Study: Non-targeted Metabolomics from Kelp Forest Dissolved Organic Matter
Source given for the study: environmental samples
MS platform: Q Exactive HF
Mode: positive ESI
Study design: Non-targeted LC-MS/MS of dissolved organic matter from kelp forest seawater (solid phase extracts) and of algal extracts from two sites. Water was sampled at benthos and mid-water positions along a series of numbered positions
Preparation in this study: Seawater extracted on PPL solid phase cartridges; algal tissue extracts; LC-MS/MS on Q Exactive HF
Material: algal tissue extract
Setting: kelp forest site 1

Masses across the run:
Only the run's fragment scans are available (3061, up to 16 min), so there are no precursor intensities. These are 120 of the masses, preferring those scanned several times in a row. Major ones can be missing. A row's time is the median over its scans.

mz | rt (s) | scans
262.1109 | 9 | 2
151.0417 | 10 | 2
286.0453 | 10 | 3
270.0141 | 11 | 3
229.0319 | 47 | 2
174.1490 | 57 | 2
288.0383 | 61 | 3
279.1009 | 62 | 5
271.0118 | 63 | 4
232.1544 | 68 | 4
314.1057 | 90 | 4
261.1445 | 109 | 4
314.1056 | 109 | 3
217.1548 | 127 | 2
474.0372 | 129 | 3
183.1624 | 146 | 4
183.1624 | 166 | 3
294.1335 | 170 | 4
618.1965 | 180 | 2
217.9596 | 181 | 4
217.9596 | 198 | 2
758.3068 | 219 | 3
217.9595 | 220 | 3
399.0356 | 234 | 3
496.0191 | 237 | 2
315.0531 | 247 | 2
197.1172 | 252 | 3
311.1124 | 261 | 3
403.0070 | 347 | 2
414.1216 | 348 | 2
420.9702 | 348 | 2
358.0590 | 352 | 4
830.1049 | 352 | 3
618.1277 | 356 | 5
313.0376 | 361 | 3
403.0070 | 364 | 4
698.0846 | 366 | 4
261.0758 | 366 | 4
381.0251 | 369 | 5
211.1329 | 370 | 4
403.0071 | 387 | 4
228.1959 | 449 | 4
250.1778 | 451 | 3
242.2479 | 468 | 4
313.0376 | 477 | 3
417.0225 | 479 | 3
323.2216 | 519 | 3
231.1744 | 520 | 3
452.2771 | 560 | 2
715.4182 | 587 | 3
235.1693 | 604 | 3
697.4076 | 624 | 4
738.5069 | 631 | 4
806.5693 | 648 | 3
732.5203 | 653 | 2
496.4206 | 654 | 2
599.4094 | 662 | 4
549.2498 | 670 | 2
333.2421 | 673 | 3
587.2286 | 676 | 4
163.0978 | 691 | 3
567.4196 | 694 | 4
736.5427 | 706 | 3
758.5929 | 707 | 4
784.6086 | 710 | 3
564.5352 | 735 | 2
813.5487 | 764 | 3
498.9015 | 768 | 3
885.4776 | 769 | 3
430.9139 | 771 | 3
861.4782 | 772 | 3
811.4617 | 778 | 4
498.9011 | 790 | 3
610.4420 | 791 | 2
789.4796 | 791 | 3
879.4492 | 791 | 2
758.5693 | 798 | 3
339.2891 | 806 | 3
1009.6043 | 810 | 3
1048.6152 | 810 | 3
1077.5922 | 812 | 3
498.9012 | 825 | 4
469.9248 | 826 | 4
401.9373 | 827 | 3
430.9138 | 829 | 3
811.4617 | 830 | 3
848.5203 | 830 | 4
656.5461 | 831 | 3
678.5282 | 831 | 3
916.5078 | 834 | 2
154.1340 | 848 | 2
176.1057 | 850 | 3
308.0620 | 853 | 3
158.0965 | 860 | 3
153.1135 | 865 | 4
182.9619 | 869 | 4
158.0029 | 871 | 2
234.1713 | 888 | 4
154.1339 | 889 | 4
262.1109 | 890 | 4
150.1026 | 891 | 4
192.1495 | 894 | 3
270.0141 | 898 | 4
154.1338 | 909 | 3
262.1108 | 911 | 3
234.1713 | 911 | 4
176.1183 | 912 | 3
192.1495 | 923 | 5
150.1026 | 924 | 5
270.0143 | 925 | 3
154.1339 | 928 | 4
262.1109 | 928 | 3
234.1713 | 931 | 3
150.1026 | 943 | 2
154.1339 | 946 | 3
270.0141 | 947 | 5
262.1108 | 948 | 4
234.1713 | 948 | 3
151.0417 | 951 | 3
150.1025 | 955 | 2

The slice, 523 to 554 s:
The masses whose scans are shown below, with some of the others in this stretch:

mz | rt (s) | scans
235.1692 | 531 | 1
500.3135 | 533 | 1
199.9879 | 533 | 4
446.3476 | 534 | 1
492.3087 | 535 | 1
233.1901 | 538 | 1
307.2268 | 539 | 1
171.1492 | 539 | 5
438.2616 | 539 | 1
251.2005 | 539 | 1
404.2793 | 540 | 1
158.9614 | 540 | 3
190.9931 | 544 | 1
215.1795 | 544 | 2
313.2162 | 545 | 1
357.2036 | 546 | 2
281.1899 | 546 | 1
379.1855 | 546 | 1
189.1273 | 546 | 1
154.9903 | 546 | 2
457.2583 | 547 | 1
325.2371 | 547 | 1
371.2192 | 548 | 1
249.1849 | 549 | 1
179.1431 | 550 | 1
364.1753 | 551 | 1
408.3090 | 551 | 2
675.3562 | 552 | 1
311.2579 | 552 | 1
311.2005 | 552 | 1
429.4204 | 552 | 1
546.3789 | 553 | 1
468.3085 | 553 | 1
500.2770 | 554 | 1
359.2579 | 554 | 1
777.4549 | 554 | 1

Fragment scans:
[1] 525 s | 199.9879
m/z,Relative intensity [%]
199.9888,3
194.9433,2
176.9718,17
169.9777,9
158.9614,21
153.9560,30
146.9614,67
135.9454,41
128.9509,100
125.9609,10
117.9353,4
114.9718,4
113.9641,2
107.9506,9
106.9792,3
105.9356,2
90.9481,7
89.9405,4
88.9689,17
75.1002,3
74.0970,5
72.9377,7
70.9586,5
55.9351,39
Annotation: Likely inorganic or metal-containing ion.

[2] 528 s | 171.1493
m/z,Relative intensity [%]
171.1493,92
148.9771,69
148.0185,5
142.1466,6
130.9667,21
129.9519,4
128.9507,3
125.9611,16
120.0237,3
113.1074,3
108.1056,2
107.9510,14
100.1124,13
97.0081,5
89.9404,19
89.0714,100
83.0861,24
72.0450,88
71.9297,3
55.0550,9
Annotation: Tentatively 3-Cyclohexyl-1,1-dimethylurea, CN(C)C(=O)NC1CCCCC1 or a related isomer (C9H18N2O, [M+H]+).
Peaks: 171.1493 = precursor; 100.1124 = C6H14N+ loss of C3H5NO; 89.0714 = C3H9N2O+ loss of C6H10; 83.0861 = C6H11+ loss of C3H8N2O; 72.0450 = C3H6NO+ loss of C6H13N; 55.0550 = C4H7+
Ranked candidates for C9H18N2O [M+H]+: 3-Cyclohexyl-1,1-dimethylurea, CN(C)C(=O)NC1CCCCC1 (0.48); not listed (0.52)

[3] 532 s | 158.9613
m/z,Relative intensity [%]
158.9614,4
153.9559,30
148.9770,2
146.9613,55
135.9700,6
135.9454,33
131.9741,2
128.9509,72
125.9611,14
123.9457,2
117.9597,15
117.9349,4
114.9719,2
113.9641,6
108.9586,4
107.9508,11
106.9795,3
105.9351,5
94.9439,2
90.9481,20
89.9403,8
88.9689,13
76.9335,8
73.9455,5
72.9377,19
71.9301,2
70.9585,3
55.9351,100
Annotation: Likely salt cluster ion.

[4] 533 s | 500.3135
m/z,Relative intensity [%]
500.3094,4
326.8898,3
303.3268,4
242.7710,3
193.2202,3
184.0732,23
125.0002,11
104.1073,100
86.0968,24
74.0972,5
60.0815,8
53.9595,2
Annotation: Ion formula C26H47NO6P+; adduct and structure open.
Peaks: 500.3094 = precursor; 184.0732 = C5H15NO4P+; 125.0002 = C2H6O4P+; 104.1073 = C5H14NO+; 86.0968 = C5H12N+; 74.0972 = C4H12N+; 60.0815 = C3H10N+

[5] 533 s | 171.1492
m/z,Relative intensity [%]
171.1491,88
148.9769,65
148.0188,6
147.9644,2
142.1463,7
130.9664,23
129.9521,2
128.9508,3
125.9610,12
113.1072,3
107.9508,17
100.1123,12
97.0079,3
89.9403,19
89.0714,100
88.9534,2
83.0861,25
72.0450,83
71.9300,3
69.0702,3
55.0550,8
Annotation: Tentatively 3-Cyclohexyl-1,1-dimethylurea, CN(C)C(=O)NC1CCCCC1 or a related isomer (C9H18N2O, [M+H]+).
Peaks: 171.1491 = precursor; 100.1123 = C6H14N+ loss of C3H5NO; 89.0714 = C3H9N2O+ loss of C6H10; 83.0861 = C6H11+ loss of C3H8N2O; 72.0450 = C3H6NO+ loss of C6H13N; 55.0550 = C4H7+
Ranked candidates for C9H18N2O [M+H]+: 3-Cyclohexyl-1,1-dimethylurea, CN(C)C(=O)NC1CCCCC1 (0.48); not listed (0.52)

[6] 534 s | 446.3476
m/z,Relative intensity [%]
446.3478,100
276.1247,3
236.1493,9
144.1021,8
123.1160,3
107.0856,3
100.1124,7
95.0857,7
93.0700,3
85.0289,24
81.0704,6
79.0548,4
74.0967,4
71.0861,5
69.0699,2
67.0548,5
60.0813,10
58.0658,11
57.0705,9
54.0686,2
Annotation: Tentative composition C24H48NO6+.
Peaks: 446.3478 = precursor; 236.1493 = C10H22NO5+; 144.1021 = C7H14NO2+; 107.0856 = C8H11+; 100.1124 = C6H14N+; 95.0857 = C7H11+; 93.0700 = C7H9+; 85.0289 = C4H5O2+; 81.0704 = C6H9+; 79.0548 = C6H7+; 74.0967 = C4H12N+; 71.0861 = C5H11+; 69.0699 = C5H9+; 67.0548 = C5H7+; 60.0813 = C3H10N+; 58.0658 = C3H8N+; 57.0705 = C4H9+

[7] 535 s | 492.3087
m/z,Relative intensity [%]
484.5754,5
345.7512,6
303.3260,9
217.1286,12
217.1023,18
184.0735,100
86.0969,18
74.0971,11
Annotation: Probably LPC 16:2, C24H46NO7P, as [M+H]+.
Peaks: 217.1023 = C17H13+; 184.0735 = C5H15NO4P+; 86.0969 = C5H12N+; 74.0971 = C4H12N+

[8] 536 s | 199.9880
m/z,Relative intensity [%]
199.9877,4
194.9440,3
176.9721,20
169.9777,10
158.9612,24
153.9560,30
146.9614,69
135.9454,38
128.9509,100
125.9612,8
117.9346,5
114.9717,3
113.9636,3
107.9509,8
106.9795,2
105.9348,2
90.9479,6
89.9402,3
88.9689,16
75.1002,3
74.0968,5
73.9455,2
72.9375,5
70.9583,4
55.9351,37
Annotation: Likely inorganic or metal-containing ion.

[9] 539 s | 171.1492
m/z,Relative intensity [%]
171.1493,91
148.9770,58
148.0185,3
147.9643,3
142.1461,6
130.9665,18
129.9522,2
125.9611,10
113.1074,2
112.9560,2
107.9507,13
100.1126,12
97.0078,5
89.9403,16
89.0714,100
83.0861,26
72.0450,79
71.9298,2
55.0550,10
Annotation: Likely formula C9H18N2O ([M+H]+, ion C9H19N2O+).
Peaks: 171.1493 = precursor; 100.1126 = C6H14N+ loss of C3H5NO; 89.0714 = C3H9N2O+ loss of C6H10; 83.0861 = C6H11+ loss of C3H8N2O; 72.0450 = C3H6NO+ loss of C6H13N; 55.0550 = C4H7+
Ranked candidates for C9H18N2O [M+H]+: 3-Cyclohexyl-1,1-dimethylurea, CN(C)C(=O)NC1CCCCC1 (0.25); not listed (0.75)

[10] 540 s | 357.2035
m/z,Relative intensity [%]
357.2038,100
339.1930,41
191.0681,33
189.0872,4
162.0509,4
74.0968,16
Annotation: Tentative composition C20H30NaO4+.

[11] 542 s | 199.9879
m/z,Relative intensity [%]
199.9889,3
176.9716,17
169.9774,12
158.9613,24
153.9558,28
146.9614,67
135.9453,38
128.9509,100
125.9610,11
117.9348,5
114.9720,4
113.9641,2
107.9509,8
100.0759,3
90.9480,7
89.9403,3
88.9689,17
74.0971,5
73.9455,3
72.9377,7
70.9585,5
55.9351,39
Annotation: Likely inorganic or metal-containing ion.

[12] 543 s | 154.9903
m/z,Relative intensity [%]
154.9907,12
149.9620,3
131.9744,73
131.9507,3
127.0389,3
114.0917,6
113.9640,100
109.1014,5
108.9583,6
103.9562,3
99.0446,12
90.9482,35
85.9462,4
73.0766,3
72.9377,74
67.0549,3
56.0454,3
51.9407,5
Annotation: Likely inorganic or metal-containing ion.

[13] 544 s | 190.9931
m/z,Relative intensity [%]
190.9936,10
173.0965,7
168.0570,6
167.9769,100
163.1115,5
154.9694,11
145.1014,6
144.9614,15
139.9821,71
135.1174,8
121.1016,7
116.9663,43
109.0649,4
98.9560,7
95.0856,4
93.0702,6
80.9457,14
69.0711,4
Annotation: Likely inorganic or metal-containing ion.

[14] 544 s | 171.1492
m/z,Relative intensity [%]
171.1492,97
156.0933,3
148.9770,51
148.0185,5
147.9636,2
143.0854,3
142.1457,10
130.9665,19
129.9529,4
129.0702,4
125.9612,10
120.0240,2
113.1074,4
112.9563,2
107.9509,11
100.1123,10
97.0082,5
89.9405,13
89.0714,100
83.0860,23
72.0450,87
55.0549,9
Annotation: Likely formula C9H18N2O ([M+H]+, ion C9H19N2O+).
Peaks: 171.1492 = precursor; 113.1074 = C6H13N2+ loss of C3H6O; 100.1123 = C6H14N+ loss of C3H5NO; 89.0714 = C3H9N2O+ loss of C6H10; 83.0860 = C6H11+ loss of C3H8N2O; 72.0450 = C3H6NO+ loss of C6H13N; 55.0549 = C4H7+
Ranked candidates for C9H18N2O [M+H]+: 3-Cyclohexyl-1,1-dimethylurea, CN(C)C(=O)NC1CCCCC1 (0.25); not listed (0.75)

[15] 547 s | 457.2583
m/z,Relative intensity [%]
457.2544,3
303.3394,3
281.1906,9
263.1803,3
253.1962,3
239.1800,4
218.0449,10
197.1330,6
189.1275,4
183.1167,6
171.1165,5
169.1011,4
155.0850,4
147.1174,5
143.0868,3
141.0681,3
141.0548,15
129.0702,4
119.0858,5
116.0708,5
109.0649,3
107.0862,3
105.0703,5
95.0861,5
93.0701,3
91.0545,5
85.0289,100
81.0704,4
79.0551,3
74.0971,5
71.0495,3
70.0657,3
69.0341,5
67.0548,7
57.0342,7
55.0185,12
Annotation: Tentative composition C27H37O6+.
Peaks: 457.2544 = precursor; 281.1906 = C20H25O+; 239.1800 = C18H23+; 197.1330 = C15H17+; 183.1167 = C14H15+; 171.1165 = C13H15+; 169.1011 = C13H13+; 155.0850 = C12H11+; 147.1174 = C11H15+; 141.0548 = C7H9O3+; 119.0858 = C9H11+; 105.0703 = C8H9+; 95.0861 = C7H11+; 91.0545 = C7H7+; 85.0289 = C4H5O2+; 81.0704 = C6H9+; 69.0341 = C4H5O+; 67.0548 = C5H7+; 57.0342 = C3H5O+; 55.0185 = C3H3O+

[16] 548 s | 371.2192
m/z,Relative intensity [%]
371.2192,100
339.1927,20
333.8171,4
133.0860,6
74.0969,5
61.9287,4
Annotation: Tentative composition C21H32NaO4+.

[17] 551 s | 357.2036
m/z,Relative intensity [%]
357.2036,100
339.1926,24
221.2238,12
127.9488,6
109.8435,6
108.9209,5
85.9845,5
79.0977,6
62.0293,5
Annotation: Tentative composition C20H30NaO4+. This ion alone may not settle the call.

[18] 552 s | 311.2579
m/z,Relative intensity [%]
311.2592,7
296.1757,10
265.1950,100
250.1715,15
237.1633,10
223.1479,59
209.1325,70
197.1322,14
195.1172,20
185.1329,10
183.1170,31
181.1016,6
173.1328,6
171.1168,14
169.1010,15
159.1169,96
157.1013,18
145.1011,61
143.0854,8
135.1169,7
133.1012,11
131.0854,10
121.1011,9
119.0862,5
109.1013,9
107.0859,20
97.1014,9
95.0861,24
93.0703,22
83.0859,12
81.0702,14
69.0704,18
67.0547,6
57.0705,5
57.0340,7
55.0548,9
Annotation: Ion formula C19H35O3+; adduct and structure open. This scan alone may not settle the call.

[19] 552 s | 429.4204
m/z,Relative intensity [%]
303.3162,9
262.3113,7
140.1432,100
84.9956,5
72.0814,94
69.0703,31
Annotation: [M+H]+ of C29H52N2, probably CC(C)=CCNCCCCN(CC=C(C)C)CC1C(C)=CCC2C(C)(C)CCCC12C.
Peaks: 140.1432 = C9H18N+ (*CCCCNCC=C(C)C); 72.0814 = C4H10N+; 69.0703 = C5H9+ (*CC=C(C)C)
Ranked candidates for C29H52N2 [M+H]+: CC(C)=CCNCCCCN(CC=C(C)C)CC1C(C)=CCC2C(C)(C)CCCC12C (0.71); not listed (0.29)

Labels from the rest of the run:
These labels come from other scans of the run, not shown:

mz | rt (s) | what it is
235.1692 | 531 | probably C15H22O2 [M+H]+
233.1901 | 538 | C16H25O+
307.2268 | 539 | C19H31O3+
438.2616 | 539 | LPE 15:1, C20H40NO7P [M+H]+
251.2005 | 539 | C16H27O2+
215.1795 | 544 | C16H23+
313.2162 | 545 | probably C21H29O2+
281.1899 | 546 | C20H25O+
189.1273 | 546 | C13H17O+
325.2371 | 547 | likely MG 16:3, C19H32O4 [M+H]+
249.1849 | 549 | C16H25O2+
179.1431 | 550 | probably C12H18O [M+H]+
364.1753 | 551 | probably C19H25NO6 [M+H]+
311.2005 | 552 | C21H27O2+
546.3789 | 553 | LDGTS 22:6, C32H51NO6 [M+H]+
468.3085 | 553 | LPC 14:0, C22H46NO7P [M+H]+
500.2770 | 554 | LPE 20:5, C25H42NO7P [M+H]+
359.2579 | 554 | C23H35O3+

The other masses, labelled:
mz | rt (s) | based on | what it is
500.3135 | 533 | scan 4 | C26H47NO6P+
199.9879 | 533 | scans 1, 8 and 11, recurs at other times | probably an inorganic or metal-containing ion (perhaps background, or a peak's tail)
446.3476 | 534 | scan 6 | tentatively C24H48NO6+
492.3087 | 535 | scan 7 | likely LPC 16:2, C24H46NO7P [M+H]+
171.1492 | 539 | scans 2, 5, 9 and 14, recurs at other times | tentatively 3-Cyclohexyl-1,1-dimethylurea or an isomer, C9H18N2O [M+H]+ (perhaps background, or a peak's tail)
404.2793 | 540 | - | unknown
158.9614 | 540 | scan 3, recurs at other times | probably a salt cluster ion (perhaps background, or a peak's tail)
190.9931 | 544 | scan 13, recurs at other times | probably an inorganic or metal-containing ion (perhaps background, or a peak's tail)
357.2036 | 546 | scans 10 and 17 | tentatively C20H30NaO4+
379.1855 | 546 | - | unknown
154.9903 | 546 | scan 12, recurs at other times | probably an inorganic or metal-containing ion (perhaps background, or a peak's tail)
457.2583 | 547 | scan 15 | tentatively C27H37O6+
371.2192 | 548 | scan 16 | tentatively C21H32NaO4+
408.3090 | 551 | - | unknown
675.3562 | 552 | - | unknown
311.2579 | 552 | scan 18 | probably C19H35O3+
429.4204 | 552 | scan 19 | likely CC(C)=CCNCCCCN(CC=C(C)C)CC1C(C)=CCC2C(C)(C)CCCC12C, C29H52N2 [M+H]+
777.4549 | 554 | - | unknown